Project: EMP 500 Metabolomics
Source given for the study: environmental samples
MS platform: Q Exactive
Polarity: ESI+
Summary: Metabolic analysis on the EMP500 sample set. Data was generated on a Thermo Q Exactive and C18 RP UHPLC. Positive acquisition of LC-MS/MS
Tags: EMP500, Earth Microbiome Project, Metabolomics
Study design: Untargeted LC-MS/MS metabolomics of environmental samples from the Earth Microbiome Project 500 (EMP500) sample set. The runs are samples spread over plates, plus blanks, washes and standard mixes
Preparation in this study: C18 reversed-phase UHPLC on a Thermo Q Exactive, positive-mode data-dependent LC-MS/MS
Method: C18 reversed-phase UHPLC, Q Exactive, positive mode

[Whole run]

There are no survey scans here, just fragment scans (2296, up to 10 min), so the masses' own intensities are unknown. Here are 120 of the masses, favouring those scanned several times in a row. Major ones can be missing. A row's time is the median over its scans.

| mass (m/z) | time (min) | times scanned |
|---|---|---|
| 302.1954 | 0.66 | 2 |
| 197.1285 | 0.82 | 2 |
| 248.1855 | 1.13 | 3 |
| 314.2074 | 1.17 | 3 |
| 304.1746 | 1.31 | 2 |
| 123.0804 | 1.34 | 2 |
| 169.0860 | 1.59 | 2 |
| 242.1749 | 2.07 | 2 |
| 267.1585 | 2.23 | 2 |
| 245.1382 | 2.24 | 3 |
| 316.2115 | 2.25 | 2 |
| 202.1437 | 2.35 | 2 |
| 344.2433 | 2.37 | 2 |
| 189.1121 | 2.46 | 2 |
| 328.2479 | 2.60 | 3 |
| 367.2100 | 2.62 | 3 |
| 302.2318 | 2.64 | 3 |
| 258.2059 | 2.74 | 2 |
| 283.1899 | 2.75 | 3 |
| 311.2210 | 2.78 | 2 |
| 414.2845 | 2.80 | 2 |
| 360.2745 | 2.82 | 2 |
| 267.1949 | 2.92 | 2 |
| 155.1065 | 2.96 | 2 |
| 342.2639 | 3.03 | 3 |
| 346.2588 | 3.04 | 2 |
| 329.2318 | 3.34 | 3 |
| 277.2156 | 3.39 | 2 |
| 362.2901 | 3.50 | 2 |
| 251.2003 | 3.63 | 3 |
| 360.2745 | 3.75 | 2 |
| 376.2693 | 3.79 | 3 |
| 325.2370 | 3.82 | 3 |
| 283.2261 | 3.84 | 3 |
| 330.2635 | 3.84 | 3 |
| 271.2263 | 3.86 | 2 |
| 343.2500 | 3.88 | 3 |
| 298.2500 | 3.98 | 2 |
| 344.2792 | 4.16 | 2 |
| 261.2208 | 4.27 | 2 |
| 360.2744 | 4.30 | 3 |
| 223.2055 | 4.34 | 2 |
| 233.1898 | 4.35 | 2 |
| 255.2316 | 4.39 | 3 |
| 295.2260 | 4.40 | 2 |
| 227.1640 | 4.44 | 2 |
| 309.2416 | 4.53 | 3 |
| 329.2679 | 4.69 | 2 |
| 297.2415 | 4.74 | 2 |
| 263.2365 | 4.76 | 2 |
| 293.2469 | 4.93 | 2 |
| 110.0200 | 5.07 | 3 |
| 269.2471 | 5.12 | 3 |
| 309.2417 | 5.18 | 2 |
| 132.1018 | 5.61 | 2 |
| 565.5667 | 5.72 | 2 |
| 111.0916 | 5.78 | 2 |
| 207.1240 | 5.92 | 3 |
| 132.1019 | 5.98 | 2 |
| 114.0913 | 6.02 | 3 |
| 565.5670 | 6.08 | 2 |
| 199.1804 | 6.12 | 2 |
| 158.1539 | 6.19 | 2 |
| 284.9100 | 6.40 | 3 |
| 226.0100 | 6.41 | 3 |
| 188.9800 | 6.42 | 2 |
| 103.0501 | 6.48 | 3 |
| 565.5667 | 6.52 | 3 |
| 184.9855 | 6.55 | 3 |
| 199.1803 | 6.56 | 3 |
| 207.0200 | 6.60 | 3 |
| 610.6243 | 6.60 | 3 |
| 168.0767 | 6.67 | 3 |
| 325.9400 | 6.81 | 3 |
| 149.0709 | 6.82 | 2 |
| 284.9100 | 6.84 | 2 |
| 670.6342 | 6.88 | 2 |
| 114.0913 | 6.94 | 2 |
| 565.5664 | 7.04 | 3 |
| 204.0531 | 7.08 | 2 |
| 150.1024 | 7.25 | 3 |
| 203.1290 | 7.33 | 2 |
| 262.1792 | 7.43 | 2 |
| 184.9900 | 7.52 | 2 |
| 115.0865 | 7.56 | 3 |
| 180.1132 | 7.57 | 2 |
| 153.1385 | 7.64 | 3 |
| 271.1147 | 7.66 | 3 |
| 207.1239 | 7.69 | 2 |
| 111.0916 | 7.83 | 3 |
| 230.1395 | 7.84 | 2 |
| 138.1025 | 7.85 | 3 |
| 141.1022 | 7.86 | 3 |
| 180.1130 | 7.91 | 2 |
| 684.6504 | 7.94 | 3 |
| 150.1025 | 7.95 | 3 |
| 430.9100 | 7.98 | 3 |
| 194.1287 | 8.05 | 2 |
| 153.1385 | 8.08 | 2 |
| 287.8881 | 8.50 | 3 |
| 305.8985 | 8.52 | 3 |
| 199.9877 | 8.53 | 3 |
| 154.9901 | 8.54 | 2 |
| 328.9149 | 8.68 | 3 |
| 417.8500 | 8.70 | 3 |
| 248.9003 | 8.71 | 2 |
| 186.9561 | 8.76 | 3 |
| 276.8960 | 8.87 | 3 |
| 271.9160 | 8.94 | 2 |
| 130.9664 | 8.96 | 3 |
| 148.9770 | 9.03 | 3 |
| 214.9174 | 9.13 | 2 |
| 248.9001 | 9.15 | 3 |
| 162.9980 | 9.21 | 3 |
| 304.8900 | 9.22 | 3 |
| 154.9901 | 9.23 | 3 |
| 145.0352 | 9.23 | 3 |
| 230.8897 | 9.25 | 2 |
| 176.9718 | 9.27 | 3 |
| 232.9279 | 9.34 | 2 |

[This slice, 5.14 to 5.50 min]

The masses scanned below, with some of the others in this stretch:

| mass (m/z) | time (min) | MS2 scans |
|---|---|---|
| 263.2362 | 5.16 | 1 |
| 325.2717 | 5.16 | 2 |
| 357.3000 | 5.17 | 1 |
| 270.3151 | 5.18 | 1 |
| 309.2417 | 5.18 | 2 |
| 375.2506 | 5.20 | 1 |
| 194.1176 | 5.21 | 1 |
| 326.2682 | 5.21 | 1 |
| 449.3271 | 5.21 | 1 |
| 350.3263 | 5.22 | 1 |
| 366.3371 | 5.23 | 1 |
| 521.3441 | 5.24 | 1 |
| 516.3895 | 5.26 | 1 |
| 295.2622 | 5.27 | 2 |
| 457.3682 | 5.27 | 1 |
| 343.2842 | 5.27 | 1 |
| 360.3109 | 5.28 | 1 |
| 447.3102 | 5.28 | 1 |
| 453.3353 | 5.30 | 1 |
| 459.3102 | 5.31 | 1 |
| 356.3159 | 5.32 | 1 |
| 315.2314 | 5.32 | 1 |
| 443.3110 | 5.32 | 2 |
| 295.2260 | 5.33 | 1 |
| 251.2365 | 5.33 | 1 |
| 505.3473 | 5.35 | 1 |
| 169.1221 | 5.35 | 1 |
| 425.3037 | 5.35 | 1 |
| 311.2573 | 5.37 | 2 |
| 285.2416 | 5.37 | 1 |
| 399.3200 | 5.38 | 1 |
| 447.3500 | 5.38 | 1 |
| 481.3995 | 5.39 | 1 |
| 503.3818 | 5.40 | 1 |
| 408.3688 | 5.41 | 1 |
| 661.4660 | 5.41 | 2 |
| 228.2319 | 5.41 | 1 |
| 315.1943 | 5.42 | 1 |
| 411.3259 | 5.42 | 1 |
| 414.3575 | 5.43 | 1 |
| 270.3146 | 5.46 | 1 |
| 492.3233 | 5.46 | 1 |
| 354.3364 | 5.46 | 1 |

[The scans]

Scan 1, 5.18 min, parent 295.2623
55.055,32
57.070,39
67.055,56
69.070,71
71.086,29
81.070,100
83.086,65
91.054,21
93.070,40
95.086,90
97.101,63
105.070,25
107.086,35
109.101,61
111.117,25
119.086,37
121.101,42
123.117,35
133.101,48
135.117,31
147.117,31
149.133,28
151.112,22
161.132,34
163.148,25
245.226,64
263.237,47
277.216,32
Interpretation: Tentatively the lipid FA 18:1;O methyl ester (C19H36O3, [M+H-H2O]+).
Peaks: 55.055 = C4H7+; 57.070 = C4H9+; 67.055 = C5H7+; 69.070 = C5H9+; 71.086 = C5H11+; 81.070 = C6H9+; 83.086 = C6H11+; 91.054 = C7H7+; 93.070 = C7H9+; 95.086 = C7H11+; 97.101 = C7H13+; 105.070 = C8H9+; 107.086 = C8H11+; 109.101 = C8H13+; 111.117 = C8H15+; 119.086 = C9H11+; 123.117 = C9H15+; 133.101 = C10H13+; 135.117 = C10H15+; 147.117 = C11H15+; 149.133 = C11H17+; 151.112 = C10H15O+; 161.132 = C12H17+; 163.148 = C12H19+; 245.226 = C18H29+; 263.237 = C18H31O+ (loss of CH4O)

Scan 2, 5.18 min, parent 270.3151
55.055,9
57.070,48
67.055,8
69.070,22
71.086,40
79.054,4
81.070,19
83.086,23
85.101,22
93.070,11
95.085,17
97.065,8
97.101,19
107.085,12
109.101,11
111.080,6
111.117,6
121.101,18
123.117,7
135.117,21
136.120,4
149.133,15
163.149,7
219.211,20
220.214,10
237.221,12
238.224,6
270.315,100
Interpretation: The ion is C18H40N+.

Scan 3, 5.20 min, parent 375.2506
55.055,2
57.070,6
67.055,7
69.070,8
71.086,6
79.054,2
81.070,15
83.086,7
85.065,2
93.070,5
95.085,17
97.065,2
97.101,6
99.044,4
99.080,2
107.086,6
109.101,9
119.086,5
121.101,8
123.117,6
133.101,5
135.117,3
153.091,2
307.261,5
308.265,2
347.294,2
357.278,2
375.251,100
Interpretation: Low-mass fragments fit 135.117 C10H15+, 133.101 C10H13+, 123.117 C9H15+, 119.086 C9H11+, 109.101 C8H13+, 107.086 C8H11+, 99.044 C5H7O2+, 97.101 C7H13+, 97.065 C6H9O+, 95.085 C7H11+, 93.070 C7H9+, 85.065 C5H9O+, 83.086 C6H11+, 81.070 C6H9+, 79.054 C6H7+, 71.086 C5H11+, 69.070 C5H9+, 67.055 C5H7+, 57.070 C4H9+, 55.055 C4H7+. Tentative formulas, best first: C21H36NaO4+ 0.13.

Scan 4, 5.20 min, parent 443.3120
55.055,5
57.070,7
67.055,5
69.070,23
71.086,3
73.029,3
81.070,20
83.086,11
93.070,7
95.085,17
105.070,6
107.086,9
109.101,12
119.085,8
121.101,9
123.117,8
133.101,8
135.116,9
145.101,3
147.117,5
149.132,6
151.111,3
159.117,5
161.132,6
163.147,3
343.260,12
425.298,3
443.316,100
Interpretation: Tentative formulas, best first: C23H43N2O6+ 0.60; C26H44NaO4+ 0.13. If right, neutral C23H42N2O6, [M+H]+. Under C23H43N2O6+: assigned product ions: 343.260 C18H35N2O4+, 163.147 C12H19+, 161.132 C12H17+, 159.117 C12H15+, 151.111 C10H15O+, 149.132 C11H17+, 147.117 C11H15+, 145.101 C11H13+, 135.116 C10H15+, 133.101 C10H13+, 123.117 C9H15+, 119.085 C9H11+, 109.101 C8H13+, 107.086 C8H11+, 105.070 C8H9+, 95.085 C7H11+, 93.070 C7H9+, 83.086 C6H11+, 81.070 C6H9+, 73.029 C3H5O2+, 71.086 C5H11+, 69.070 C5H9+, 67.055 C5H7+, 57.070 C4H9+, 55.055 C4H7+. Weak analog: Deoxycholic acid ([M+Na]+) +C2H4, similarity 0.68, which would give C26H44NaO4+.

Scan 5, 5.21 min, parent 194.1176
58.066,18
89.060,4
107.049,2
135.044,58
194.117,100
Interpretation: Ion C11H16NO2+, likely [M]+ of C11H16NO2; structure open.
Peaks: 58.066 = C3H8N+; 107.049 = C7H7O+ (loss of C4H9NO); 135.044 = C8H7O2+ (loss of C3H9N); 194.117 = precursor
Possible structures for C11H16NO2 [M]+ (probability): 57% (4-carboxyphenyl)methyl-trimethylazanium, C[N+](C)(C)Cc1ccc(C(=O)O)cc1; 6% (3-carboxyphenyl)methyl-trimethylazanium, C[N+](C)(C)Cc1cccc(C(=O)O)c1; 37% other

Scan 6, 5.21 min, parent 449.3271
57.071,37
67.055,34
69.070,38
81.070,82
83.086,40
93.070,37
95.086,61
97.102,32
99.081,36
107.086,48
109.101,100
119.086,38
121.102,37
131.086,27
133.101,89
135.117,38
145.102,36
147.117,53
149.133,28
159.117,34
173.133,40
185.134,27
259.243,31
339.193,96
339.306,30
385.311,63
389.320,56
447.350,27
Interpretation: Tentative composition C27H45O5+.
Peaks: 57.071 = C4H9+; 67.055 = C5H7+; 69.070 = C5H9+; 81.070 = C6H9+; 83.086 = C6H11+; 93.070 = C7H9+; 95.086 = C7H11+; 97.102 = C7H13+; 99.081 = C6H11O+; 107.086 = C8H11+; 109.101 = C8H13+; 119.086 = C9H11+; 131.086 = C10H11+; 133.101 = C10H13+; 135.117 = C10H15+; 145.102 = C11H13+; 147.117 = C11H15+; 149.133 = C11H17+; 159.117 = C12H15+; 173.133 = C13H17+; 259.243 = C19H31+; 339.306 = C25H39+; 385.311 = C26H41O2+ (loss of CH2O2 + H2O)

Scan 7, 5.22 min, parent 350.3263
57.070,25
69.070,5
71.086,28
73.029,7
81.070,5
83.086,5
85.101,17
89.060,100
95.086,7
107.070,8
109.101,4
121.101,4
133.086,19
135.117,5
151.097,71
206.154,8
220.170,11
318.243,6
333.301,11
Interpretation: Tentatively 2-[2-(2-tridecoxyethoxy)ethoxy]ethanol, CCCCCCCCCCCCCOCCOCCOCCO or a related isomer (C19H40O4, [M+NH4]+). Likely class: Organooxygen compounds.
Peaks: 57.070 = C4H9+; 69.070 = C5H9+; 71.086 = C5H11+; 73.029 = C3H5O2+; 81.070 = C6H9+; 83.086 = C6H11+; 85.101 = C6H13+; 95.086 = C7H11+; 107.070 = C4H11O3+; 109.101 = C8H13+; 135.117 = C10H15+; 151.097 = C6H15O4+; 333.301 = C19H41O4+ (loss of NH3)

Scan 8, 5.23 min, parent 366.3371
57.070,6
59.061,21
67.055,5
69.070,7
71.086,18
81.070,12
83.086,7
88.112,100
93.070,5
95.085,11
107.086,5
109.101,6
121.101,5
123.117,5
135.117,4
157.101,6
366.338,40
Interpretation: Ion C23H44NO2+, likely [M+H]+ of C23H43NO2; structure open.
Peaks: 57.070 = C4H9+; 67.055 = C5H7+; 69.070 = C5H9+; 71.086 = C5H11+; 81.070 = C6H9+; 83.086 = C6H11+; 88.112 = C5H14N+; 93.070 = C7H9+; 95.085 = C7H11+; 107.086 = C8H11+; 109.101 = C8H13+; 123.117 = C9H15+; 135.117 = C10H15+; 157.101 = C12H13+; 366.338 = precursor
Possible structures for C23H43NO2 [M+H]+ (probability): 23% N-pentyl-11-[(2S,3R)-3-pentyloxiran-2-yl]undec-9-enamide, CCCCCNC(=O)CCCCCCCC=CCC1OC1CCCCC; 77% other

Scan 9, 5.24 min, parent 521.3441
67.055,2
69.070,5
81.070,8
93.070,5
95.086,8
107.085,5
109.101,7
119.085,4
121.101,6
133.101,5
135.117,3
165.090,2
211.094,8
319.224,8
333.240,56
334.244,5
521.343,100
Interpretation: Low-mass fragments fit 133.101 C10H13+, 119.085 C9H11+, 109.101 C8H13+, 107.085 C8H11+, 95.086 C7H11+, 93.070 C7H9+, 81.070 C6H9+, 69.070 C5H9+. Tentative formulas, best first: C28H50NaO7+ 0.16.

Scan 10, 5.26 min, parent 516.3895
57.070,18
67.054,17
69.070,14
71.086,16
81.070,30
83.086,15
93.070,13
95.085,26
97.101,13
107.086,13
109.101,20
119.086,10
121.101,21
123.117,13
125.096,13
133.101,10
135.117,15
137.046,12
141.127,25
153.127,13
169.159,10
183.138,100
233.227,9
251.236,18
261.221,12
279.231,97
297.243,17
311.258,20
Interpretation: Ion C28H54NO7+, likely [M+NH4]+ of C28H50O7; structure open.
Peaks: 57.070 = C4H9+; 67.054 = C5H7+; 69.070 = C5H9+; 71.086 = C5H11+; 81.070 = C6H9+; 83.086 = C6H11+; 93.070 = C7H9+; 95.085 = C7H11+; 97.101 = C7H13+; 107.086 = C8H11+; 109.101 = C8H13+; 119.086 = C9H11+; 123.117 = C9H15+; 125.096 = C8H13O+; 133.101 = C10H13+; 135.117 = C10H15+; 141.127 = C9H17O+; 153.127 = C10H17O+; 169.159 = C11H21O+; 183.138 = C11H19O2+; 233.227 = C17H29+; 261.221 = C18H29O+; 279.231 = C18H31O2+; 297.243 = C18H33O3+; 311.258 = C19H35O3+

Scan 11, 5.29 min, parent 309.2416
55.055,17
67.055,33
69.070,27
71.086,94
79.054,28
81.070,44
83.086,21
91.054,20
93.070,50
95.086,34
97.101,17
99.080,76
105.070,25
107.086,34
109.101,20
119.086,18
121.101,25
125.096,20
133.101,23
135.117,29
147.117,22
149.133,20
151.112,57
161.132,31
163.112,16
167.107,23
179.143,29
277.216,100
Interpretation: Likely the lipid FA 18:3;O methyl ester (C19H32O3, [M+H]+).
Peaks: 55.055 = C4H7+; 67.055 = C5H7+; 69.070 = C5H9+; 71.086 = C5H11+; 79.054 = C6H7+; 81.070 = C6H9+; 83.086 = C6H11+; 91.054 = C7H7+; 93.070 = C7H9+; 95.086 = C7H11+; 97.101 = C7H13+; 99.080 = C6H11O+; 105.070 = C8H9+; 107.086 = C8H11+; 109.101 = C8H13+; 119.086 = C9H11+; 125.096 = C8H13O+; 133.101 = C10H13+; 135.117 = C10H15+; 147.117 = C11H15+; 149.133 = C11H17+; 151.112 = C10H15O+; 161.132 = C12H17+; 163.112 = C11H15O+; 167.107 = C10H15O2+; 179.143 = C12H19O+; 277.216 = C18H29O2+ (loss of CH4O)

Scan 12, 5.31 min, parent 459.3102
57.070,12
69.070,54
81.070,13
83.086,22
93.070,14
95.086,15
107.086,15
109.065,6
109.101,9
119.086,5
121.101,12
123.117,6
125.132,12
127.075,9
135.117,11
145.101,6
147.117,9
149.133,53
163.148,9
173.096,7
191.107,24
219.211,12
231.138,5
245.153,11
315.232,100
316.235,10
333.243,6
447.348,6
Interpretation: Tentatively Chaxine B, CC(C)C(C)C=CC(C)C1CCC2C(=CC(=O)OC3(C)CCC(O)CC3=O)C(=O)CCC21C or a related isomer (C28H42O5, [M+H]+). Likely class: Prenol lipids.
Peaks: 57.070 = C4H9+; 69.070 = C5H9+; 81.070 = C6H9+; 83.086 = C6H11+; 93.070 = C7H9+; 95.086 = C7H11+; 107.086 = C8H11+; 109.065 = C7H9O+; 109.101 = C8H13+; 119.086 = C9H11+; 123.117 = C9H15+; 125.132 = C9H17+; 127.075 = C7H11O2+; 135.117 = C10H15+; 145.101 = C11H13+; 147.117 = C11H15+; 149.133 = C11H17+; 163.148 = C12H19+; 173.096 = C12H13O+; 191.107 = C12H15O2+; 219.211 = C16H27+; 231.138 = C15H19O2+; 245.153 = C16H21O2+; 315.232 = C21H31O2+; 333.243 = C21H33O3+
Possible structures for C28H42O5 [M+H]+ (probability): 41% Chaxine B, CC(C)C(C)C=CC(C)C1CCC2C(=CC(=O)OC3(C)CCC(O)CC3=O)C(=O)CCC21C; 16% CC(C)C(C)C=CC(C)C1CCC2C(=CC(=O)OC3CCC(C)(O)C(=O)C3)C(=O)CCC21C; 43% other

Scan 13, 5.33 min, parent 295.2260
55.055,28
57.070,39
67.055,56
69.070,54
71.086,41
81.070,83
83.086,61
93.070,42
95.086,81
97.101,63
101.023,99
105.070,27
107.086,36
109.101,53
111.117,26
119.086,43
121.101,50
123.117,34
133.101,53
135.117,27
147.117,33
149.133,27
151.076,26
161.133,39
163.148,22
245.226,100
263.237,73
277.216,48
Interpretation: The ion is C18H31O3+.
Peaks: 55.055 = C4H7+; 57.070 = C4H9+; 67.055 = C5H7+; 69.070 = C5H9+; 71.086 = C5H11+; 81.070 = C6H9+; 83.086 = C6H11+; 93.070 = C7H9+; 95.086 = C7H11+; 97.101 = C7H13+; 101.023 = C4H5O3+; 105.070 = C8H9+; 107.086 = C8H11+; 109.101 = C8H13+; 111.117 = C8H15+; 119.086 = C9H11+; 123.117 = C9H15+; 133.101 = C10H13+; 135.117 = C10H15+; 147.117 = C11H15+; 149.133 = C11H17+; 151.076 = C9H11O2+; 161.133 = C12H17+; 163.148 = C12H19+; 277.216 = C18H29O2+ (loss of H2O)

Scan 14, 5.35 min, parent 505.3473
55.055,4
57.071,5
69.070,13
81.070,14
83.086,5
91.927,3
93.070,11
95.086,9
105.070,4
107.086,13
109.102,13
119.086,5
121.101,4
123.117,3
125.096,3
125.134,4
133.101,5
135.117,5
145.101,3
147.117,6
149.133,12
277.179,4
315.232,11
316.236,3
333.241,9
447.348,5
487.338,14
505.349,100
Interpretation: Precursor loses H2O to 487.338. Low-mass fragments fit 149.133 C11H17+, 147.117 C11H15+, 145.101 C11H13+, 135.117 C10H15+, 133.101 C10H13+, 125.096 C8H13O+, 123.117 C9H15+, 119.086 C9H11+, 109.102 C8H13+, 107.086 C8H11+, 105.070 C8H9+, 95.086 C7H11+, 93.070 C7H9+, 83.086 C6H11+, 81.070 C6H9+, 69.070 C5H9+, 57.071 C4H9+, 55.055 C4H7+.

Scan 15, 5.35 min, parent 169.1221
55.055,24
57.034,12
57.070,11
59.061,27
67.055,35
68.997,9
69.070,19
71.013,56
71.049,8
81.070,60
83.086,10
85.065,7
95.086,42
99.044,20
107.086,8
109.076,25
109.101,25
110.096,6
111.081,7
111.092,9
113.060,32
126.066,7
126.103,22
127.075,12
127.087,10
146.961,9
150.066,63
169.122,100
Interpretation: The ion is C10H17O2+.
Peaks: 55.055 = C4H7+; 57.034 = C3H5O+; 57.070 = C4H9+; 67.055 = C5H7+; 68.997 = C3HO2+; 69.070 = C5H9+; 71.013 = C3H3O2+ (loss of C7H14); 71.049 = C4H7O+ (loss of C6H10O); 81.070 = C6H9+ (loss of C4H8O2); 83.086 = C6H11+ (loss of C4H6O2); 85.065 = C5H9O+ (loss of C5H8O); 95.086 = C7H11+ (loss of C3H6O2); 99.044 = C5H7O2+ (loss of C5H10); 107.086 = C8H11+ (loss of C2H6O2); 109.101 = C8H13+ (loss of C2H4O2); 111.081 = C7H11O+ (loss of C3H6O); 113.060 = C6H9O2+ (loss of C4H8); 127.075 = C7H11O2+ (loss of C3H6); 169.122 = precursor

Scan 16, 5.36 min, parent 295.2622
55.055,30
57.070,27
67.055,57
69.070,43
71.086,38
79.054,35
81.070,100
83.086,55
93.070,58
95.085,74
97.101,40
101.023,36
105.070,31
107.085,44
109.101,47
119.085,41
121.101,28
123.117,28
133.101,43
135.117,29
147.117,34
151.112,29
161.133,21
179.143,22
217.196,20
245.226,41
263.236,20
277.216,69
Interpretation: Tentatively the lipid FA 18:1;O methyl ester (C19H36O3, [M+H-H2O]+).
Peaks: 55.055 = C4H7+; 57.070 = C4H9+; 67.055 = C5H7+; 69.070 = C5H9+; 71.086 = C5H11+; 79.054 = C6H7+; 81.070 = C6H9+; 83.086 = C6H11+; 93.070 = C7H9+; 95.085 = C7H11+; 97.101 = C7H13+; 105.070 = C8H9+; 107.085 = C8H11+; 109.101 = C8H13+; 119.085 = C9H11+; 123.117 = C9H15+; 133.101 = C10H13+; 135.117 = C10H15+; 147.117 = C11H15+; 151.112 = C10H15O+; 161.133 = C12H17+; 179.143 = C12H19O+; 217.196 = C16H25+; 245.226 = C18H29+; 263.236 = C18H31O+ (loss of CH4O)

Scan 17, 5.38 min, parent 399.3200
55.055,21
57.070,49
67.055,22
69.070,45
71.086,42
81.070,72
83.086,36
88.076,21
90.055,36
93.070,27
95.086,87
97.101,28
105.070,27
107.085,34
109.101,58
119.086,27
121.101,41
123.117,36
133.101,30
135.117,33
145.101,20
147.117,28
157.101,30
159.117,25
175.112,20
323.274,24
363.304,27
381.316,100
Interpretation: Low-mass fragments fit 159.117 C12H15+, 157.101 C12H13+, 147.117 C11H15+, 145.101 C11H13+, 135.117 C10H15+, 133.101 C10H13+, 123.117 C9H15+, 119.086 C9H11+, 109.101 C8H13+, 107.085 C8H11+, 105.070 C8H9+, 97.101 C7H13+, 95.086 C7H11+, 93.070 C7H9+, 90.055 C3H8NO2+, 88.076 C4H10NO+, 83.086 C6H11+, 81.070 C6H9+, 71.086 C5H11+, 69.070 C5H9+, 67.055 C5H7+, 57.070 C4H9+, 55.055 C4H7+.

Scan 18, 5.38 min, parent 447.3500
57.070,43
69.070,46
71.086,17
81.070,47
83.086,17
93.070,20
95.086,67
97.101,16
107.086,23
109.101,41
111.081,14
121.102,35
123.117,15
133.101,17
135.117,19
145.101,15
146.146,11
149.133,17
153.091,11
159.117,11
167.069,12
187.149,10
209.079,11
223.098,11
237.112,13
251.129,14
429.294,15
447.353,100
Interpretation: Low-mass fragments fit 159.117 C12H15+, 149.133 C11H17+, 145.101 C11H13+, 135.117 C10H15+, 133.101 C10H13+, 123.117 C9H15+, 111.081 C7H11O+, 109.101 C8H13+, 107.086 C8H11+, 97.101 C7H13+, 95.086 C7H11+, 93.070 C7H9+, 83.086 C6H11+, 81.070 C6H9+, 71.086 C5H11+, 69.070 C5H9+, 57.070 C4H9+. Tentative formulas, best first: C25H51O4S+ 0.39.

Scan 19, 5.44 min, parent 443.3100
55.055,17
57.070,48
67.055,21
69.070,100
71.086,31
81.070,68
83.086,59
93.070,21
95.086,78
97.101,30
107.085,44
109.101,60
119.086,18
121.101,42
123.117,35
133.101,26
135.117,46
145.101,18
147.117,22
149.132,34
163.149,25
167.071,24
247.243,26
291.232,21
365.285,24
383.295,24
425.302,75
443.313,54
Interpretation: Tentative formulas, best first: C23H43N2O6+ 0.82. If right, neutral C23H42N2O6, [M+H]+. Under C23H43N2O6+: fragment formulas: 425.302 C23H41N2O5+, 291.232 C19H31O2+, 247.243 C18H31+, 167.071 C9H11O3+, 163.149 C12H19+, 149.132 C11H17+, 147.117 C11H15+, 145.101 C11H13+, 135.117 C10H15+, 133.101 C10H13+, 123.117 C9H15+, 119.086 C9H11+, 109.101 C8H13+, 107.085 C8H11+, 97.101 C7H13+, 95.086 C7H11+, 93.070 C7H9+, 83.086 C6H11+, 81.070 C6H9+, 71.086 C5H11+, 69.070 C5H9+, 67.055 C5H7+, 57.070 C4H9+, 55.055 C4H7+.

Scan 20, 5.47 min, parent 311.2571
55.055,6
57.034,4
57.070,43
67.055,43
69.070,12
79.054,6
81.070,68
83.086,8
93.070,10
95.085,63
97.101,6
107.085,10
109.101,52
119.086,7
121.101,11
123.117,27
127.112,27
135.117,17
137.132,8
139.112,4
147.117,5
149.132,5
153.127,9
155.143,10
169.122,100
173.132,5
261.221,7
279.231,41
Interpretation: Likely the lipid FA 18:2;O methyl ester (C19H34O3, [M+H]+).
Peaks: 55.055 = C4H7+; 57.034 = C3H5O+; 57.070 = C4H9+; 67.055 = C5H7+; 69.070 = C5H9+; 79.054 = C6H7+; 81.070 = C6H9+; 83.086 = C6H11+; 93.070 = C7H9+; 95.085 = C7H11+; 97.101 = C7H13+; 107.085 = C8H11+; 109.101 = C8H13+; 119.086 = C9H11+; 123.117 = C9H15+; 127.112 = C8H15O+; 135.117 = C10H15+; 137.132 = C10H17+; 139.112 = C9H15O+; 147.117 = C11H15+; 149.132 = C11H17+; 153.127 = C10H17O+; 155.143 = C10H19O+; 169.122 = C10H17O2+; 261.221 = C18H29O+; 279.231 = C18H31O2+ (loss of CH4O)

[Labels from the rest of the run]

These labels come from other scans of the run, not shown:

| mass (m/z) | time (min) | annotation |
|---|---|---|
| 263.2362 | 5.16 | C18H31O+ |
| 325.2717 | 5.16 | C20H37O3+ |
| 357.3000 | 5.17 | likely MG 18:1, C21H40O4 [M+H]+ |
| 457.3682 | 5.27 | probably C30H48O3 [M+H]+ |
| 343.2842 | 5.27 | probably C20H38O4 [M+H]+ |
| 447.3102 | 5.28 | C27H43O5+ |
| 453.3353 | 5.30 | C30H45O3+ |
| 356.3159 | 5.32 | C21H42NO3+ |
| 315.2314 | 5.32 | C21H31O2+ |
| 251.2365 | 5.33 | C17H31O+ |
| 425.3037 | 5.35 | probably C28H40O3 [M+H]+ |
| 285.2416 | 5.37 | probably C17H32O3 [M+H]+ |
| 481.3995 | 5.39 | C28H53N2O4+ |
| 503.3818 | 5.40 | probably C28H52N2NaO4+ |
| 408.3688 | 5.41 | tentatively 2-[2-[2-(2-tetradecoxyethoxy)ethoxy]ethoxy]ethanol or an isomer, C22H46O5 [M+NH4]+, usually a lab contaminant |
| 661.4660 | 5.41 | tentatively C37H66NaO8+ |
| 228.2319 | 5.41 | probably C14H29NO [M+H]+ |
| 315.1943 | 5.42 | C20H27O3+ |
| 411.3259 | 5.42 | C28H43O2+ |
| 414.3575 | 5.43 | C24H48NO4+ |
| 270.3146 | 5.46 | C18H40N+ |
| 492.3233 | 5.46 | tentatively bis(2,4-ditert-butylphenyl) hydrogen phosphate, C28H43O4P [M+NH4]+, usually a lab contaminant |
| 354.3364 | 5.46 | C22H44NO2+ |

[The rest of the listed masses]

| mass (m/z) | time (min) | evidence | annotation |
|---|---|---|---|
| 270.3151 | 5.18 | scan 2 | probably C18H40N+ |
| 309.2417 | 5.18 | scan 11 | likely FA 18:3;O methyl ester, C19H32O3 [M+H]+ |
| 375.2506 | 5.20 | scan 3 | unlabelled |
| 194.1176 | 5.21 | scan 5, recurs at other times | probably C11H16NO2 [M]+ (perhaps background, or a peak's tail) |
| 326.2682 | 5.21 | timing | probably [M+NH4]+ of the molecule that gives 309.2417 (likely FA 18:3;O methyl ester) |
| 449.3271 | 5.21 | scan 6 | tentatively C27H45O5+ |
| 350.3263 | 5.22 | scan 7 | tentatively 2-[2-(2-tridecoxyethoxy)ethoxy]ethanol or an isomer, C19H40O4 [M+NH4]+, usually a lab contaminant |
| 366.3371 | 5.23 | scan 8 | probably C23H43NO2 [M+H]+ |
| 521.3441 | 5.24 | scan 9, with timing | probably [M+Na]+ of the molecule that gives 516.3895 (C28H50O7) |
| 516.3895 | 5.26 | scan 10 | probably C28H50O7 [M+NH4]+ |
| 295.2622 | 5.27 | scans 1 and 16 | tentatively FA 18:1;O methyl ester, C19H36O3 [M+H-H2O]+ |
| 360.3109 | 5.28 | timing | probably [M+NH4]+ of the molecule that gives 343.2842 (C20H38O4) |
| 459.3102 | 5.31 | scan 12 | tentatively Chaxine B or an isomer, C28H42O5 [M+H]+ |
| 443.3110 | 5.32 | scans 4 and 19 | unlabelled |
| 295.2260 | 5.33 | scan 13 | C18H31O3+ |
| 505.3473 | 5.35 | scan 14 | unlabelled |
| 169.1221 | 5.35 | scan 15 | C10H17O2+ |
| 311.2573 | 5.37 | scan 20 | likely FA 18:2;O methyl ester, C19H34O3 [M+H]+ |
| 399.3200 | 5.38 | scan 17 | unlabelled |
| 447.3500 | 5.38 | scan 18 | unlabelled |

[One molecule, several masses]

- At 5.18 min, 2 masses probably come from one molecule, likely FA 18:3;O methyl ester (C19H32O3): 309.2417 [M+H]+ and 326.2682 [M+NH4]+.
- At 5.26 min, 2 masses probably come from one molecule, C28H50O7: 516.3895 [M+NH4]+ and 521.3441 [M+Na]+.
- At 5.27 min, 2 masses probably come from one molecule, C20H38O4: 343.2842 [M+H]+ and 360.3109 [M+NH4]+.